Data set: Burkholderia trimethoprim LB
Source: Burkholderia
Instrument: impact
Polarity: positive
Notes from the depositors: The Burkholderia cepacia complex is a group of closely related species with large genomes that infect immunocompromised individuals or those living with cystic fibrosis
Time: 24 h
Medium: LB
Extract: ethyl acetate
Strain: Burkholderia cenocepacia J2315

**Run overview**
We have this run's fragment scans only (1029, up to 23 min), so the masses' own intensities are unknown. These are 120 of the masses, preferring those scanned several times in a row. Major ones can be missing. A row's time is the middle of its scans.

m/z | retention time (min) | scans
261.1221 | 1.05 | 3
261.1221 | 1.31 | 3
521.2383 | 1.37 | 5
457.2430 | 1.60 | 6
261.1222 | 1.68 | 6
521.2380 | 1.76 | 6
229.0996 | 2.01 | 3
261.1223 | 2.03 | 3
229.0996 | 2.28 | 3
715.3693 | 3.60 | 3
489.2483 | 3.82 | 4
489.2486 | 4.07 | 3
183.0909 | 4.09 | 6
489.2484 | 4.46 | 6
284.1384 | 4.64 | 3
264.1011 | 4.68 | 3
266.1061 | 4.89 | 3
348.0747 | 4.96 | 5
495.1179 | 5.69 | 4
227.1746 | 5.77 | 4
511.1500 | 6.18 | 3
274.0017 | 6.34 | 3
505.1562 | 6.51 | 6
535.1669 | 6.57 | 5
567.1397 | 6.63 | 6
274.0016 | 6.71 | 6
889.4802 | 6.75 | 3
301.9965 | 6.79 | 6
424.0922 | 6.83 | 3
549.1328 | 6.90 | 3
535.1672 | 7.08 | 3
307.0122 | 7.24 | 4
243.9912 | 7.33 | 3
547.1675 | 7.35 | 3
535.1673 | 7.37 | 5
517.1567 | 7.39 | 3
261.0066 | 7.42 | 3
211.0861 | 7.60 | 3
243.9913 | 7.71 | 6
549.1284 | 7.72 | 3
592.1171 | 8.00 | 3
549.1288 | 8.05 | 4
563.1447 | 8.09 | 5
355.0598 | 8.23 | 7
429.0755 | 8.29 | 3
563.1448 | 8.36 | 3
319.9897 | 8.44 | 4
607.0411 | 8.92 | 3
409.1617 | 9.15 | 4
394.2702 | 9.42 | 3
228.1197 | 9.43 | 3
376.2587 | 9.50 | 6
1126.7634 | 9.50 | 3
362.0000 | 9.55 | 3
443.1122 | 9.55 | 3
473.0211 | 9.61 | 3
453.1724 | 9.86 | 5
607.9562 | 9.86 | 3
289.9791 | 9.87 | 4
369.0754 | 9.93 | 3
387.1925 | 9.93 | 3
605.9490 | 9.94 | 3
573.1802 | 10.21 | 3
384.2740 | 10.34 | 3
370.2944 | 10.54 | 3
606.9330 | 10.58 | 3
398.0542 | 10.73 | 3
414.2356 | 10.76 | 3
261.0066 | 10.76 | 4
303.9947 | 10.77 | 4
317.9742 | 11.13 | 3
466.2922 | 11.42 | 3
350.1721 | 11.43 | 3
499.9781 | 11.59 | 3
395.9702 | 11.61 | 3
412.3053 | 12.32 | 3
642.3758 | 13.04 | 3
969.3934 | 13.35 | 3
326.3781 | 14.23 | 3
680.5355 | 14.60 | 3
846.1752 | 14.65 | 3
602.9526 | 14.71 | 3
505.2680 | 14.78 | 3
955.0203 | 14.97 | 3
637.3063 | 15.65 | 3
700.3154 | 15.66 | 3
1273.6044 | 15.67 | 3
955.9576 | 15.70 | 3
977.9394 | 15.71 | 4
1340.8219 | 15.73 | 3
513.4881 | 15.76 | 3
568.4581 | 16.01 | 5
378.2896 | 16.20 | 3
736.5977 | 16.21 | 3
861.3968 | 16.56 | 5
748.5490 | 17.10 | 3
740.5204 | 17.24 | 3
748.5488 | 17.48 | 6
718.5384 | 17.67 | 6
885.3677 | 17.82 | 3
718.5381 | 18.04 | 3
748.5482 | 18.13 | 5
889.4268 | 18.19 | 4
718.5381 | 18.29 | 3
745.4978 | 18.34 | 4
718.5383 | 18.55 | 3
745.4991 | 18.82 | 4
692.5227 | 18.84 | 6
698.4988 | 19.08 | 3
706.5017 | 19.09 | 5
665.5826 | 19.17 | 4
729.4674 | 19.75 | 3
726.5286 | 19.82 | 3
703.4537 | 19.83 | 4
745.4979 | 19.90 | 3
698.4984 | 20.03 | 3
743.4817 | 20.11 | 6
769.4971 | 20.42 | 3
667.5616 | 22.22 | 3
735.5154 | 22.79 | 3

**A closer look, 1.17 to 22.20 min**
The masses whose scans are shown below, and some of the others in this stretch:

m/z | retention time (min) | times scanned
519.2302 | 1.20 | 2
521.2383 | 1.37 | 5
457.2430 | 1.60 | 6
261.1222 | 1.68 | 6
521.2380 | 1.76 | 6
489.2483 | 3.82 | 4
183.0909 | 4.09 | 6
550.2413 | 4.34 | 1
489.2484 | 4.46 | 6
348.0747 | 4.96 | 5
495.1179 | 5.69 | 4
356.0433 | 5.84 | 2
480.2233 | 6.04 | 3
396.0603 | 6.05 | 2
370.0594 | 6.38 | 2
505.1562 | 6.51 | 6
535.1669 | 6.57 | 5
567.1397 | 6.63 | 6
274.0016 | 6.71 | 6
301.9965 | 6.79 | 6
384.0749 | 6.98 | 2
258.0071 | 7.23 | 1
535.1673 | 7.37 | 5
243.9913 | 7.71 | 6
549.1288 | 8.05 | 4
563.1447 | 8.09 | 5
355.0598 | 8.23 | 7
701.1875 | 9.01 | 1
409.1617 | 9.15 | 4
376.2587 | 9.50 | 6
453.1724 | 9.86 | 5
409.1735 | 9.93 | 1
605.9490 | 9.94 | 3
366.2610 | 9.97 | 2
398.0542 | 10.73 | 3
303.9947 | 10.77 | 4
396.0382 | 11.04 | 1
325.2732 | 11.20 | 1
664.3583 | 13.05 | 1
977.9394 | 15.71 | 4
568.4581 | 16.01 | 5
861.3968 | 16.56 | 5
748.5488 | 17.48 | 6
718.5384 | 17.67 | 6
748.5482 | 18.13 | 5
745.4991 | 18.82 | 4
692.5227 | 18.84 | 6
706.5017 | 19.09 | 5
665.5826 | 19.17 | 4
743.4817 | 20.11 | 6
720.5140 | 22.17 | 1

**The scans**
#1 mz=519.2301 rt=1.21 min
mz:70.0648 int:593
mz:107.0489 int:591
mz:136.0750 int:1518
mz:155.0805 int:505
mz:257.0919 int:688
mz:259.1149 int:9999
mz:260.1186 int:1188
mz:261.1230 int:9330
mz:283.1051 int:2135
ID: Best ion formula, uncertain: C21H35N4O11+. This scan alone may not settle the call. (p = 0.71)

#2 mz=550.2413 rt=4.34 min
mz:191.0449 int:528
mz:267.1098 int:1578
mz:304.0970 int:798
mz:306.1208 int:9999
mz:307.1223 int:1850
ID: C30H33N5NaO4+; most likely C30H33N5O4 as [M+Na]+. No structure assigned. (p = 0.88) Likely class: Carboxylic acids and derivatives. Another ion of the same compound would help confirm this.

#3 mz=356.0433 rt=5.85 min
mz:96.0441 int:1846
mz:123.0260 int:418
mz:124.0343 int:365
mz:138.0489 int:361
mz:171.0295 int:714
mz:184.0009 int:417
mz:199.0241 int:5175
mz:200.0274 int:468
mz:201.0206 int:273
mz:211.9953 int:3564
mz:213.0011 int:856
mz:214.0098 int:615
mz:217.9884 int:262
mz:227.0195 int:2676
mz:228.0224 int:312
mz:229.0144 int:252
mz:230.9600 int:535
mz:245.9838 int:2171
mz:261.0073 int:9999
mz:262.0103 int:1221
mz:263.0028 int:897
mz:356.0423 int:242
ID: Formula candidates: C14H14NO8S+, score 0.37.

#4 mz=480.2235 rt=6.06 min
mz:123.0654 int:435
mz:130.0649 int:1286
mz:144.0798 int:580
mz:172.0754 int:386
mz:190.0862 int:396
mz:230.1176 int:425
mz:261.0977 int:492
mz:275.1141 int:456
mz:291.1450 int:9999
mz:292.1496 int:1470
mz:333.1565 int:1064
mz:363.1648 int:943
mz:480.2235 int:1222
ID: By mass alone: 130.0649 C9H8N+. Formula candidates: C24H34NO9+, score 0.20.

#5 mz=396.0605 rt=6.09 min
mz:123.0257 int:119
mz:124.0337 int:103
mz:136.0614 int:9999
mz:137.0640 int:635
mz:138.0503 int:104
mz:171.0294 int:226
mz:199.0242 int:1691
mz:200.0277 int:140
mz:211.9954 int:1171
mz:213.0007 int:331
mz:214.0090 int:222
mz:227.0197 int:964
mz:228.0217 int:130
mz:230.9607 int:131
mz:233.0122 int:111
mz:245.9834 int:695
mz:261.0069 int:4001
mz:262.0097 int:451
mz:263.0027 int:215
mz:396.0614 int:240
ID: No annotation.

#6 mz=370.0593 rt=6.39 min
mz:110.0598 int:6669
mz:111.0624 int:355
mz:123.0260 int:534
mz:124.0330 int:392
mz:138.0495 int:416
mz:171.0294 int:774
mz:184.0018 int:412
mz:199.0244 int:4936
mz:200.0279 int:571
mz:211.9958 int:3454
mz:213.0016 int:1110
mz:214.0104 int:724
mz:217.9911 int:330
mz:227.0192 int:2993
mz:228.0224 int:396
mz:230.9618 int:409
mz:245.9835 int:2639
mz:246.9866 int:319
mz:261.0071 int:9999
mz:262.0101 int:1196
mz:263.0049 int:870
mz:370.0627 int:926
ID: Formula candidates: C15H16NO8S+, score 0.19.

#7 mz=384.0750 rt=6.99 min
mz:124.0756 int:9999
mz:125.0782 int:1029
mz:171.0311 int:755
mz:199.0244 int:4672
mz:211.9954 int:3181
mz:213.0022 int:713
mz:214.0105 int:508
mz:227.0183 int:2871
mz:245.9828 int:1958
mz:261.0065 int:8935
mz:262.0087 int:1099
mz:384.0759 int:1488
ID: Formula candidates: C16H18NO8S+, score 0.17.

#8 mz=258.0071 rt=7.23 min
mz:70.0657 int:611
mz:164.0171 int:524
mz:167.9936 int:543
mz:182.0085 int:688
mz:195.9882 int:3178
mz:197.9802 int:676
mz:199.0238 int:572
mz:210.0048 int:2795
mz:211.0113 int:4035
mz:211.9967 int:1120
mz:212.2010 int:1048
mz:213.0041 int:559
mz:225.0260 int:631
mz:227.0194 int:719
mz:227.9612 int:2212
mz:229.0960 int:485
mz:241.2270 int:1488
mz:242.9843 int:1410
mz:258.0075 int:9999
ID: Neutral losses: CH4S to 210.0048. Best ion formula, uncertain: C10H12NOS3+. (p = 0.69)

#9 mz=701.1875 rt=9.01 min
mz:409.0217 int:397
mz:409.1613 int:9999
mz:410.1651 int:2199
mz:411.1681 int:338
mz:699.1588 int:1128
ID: Formula candidates: C34H37O14S+, score 0.08.

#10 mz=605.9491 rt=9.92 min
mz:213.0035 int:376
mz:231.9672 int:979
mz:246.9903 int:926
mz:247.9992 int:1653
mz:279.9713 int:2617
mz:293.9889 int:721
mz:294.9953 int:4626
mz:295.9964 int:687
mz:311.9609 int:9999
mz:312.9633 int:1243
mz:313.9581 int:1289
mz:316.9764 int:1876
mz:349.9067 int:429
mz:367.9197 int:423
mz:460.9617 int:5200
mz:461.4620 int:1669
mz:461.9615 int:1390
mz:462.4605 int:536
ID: Likely inorganic or metal-containing ion. (p = 0.80)

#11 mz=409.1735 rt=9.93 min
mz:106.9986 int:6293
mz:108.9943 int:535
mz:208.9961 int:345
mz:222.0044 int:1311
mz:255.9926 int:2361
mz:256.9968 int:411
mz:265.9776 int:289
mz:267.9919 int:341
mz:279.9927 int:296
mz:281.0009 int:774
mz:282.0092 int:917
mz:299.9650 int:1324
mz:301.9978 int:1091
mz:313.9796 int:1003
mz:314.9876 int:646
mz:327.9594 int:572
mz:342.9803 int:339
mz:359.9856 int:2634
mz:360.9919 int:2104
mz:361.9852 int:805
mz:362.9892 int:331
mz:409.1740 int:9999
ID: Best ion formula, uncertain: C21H26N2NaO5+. Another ion of the same compound would help confirm this.

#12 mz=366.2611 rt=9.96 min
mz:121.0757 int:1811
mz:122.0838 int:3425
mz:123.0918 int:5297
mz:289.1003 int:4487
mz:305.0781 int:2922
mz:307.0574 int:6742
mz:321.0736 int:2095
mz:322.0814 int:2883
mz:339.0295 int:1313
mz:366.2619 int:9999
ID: Best ion formula, uncertain: C21H36NO4+. This scan alone may not settle the call. Much of the strong signal is not assigned to this ion.

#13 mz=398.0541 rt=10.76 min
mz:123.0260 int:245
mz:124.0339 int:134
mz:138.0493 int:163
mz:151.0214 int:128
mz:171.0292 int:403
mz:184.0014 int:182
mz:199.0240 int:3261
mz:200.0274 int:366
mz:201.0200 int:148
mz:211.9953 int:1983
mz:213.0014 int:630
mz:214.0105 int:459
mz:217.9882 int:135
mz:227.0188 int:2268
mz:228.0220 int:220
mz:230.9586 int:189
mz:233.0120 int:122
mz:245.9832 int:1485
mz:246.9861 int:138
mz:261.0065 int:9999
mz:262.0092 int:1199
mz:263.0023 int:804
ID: Formula candidates: C16H16NO9S+, score 0.53.

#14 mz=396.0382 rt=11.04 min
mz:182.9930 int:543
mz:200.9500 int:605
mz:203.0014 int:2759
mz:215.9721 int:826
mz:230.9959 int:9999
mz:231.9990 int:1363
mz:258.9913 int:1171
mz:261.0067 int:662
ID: Formula candidates: C16H14NO9S+, score 0.61; C11H19NNaO9S2+, score 0.08. Assuming C16H14NO9S+: fragment formulas: 261.0067 C9H9O7S+, 258.9913 C9H7O7S+, 230.9959 C8H7O6S+, 203.0014 C7H7O5S+.

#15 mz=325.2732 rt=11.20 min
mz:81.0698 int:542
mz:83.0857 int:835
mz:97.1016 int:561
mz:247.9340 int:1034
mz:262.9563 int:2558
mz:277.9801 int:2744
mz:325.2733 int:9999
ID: Composition C20H37O3+; not identified further. This scan alone may not settle the call.

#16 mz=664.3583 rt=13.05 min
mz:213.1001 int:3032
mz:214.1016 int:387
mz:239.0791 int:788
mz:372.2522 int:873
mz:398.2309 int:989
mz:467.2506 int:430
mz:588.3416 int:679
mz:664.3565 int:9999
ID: Best ion formula, uncertain: C35H51N3NaO8+. (p = 0.62)

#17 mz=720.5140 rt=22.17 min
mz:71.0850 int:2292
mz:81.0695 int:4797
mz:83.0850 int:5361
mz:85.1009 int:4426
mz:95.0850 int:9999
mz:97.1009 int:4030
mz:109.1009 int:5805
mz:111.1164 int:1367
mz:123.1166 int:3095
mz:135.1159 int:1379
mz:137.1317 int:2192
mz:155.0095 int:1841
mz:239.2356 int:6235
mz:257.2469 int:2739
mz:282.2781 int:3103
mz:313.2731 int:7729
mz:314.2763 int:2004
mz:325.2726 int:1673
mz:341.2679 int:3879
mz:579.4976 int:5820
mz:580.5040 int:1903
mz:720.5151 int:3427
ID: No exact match. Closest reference: PE 34:1 ([M+H]+ 718.5381), shifted by +1.9793 (+O -CH2). That gives C38H74NO9P ([M+H]+). Treat the relationship as a lead only.

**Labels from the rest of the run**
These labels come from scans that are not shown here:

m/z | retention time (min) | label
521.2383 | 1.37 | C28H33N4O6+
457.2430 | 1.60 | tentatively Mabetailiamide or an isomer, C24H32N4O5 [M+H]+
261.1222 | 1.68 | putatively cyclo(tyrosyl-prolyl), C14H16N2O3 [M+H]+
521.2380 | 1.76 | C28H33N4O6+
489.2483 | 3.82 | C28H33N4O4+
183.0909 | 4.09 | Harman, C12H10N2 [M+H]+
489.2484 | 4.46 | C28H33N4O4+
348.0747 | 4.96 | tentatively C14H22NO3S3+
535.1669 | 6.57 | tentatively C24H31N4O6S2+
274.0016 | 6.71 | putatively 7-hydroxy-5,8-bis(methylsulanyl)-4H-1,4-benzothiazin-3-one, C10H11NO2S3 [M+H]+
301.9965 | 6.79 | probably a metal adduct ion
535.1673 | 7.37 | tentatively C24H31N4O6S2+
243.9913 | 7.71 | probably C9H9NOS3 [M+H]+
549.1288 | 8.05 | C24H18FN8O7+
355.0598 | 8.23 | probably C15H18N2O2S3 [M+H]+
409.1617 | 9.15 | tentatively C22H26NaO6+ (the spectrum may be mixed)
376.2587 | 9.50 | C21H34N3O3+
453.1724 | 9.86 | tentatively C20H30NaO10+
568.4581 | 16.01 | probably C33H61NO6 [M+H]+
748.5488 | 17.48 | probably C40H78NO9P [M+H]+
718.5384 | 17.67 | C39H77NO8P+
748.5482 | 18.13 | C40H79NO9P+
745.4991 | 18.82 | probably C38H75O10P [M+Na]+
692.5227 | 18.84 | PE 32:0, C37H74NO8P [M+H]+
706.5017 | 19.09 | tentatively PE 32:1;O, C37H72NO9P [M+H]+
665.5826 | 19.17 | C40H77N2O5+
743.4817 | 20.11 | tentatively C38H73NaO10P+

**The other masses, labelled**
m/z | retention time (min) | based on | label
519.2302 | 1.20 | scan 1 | tentatively C21H35N4O11+
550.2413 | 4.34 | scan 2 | probably C30H33N5O4 [M+Na]+
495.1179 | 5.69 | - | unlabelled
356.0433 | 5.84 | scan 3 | unlabelled
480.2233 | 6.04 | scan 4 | unlabelled
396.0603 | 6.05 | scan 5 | unlabelled
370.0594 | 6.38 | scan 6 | unlabelled
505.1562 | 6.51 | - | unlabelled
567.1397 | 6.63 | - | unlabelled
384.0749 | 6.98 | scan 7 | unlabelled
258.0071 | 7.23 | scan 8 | tentatively C10H12NOS3+
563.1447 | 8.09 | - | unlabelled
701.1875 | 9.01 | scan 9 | unlabelled
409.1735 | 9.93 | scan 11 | tentatively C21H26N2NaO5+
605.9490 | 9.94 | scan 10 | probably an inorganic or metal-containing ion
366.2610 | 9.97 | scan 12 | tentatively C21H36NO4+ (the spectrum may be mixed)
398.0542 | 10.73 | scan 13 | unlabelled
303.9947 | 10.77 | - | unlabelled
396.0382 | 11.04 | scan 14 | unlabelled
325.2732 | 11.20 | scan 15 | probably C20H37O3+
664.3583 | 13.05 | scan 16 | tentatively C35H51N3NaO8+
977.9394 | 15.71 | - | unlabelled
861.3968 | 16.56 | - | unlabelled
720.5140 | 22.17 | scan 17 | probably C38H74NO9P [M+H]+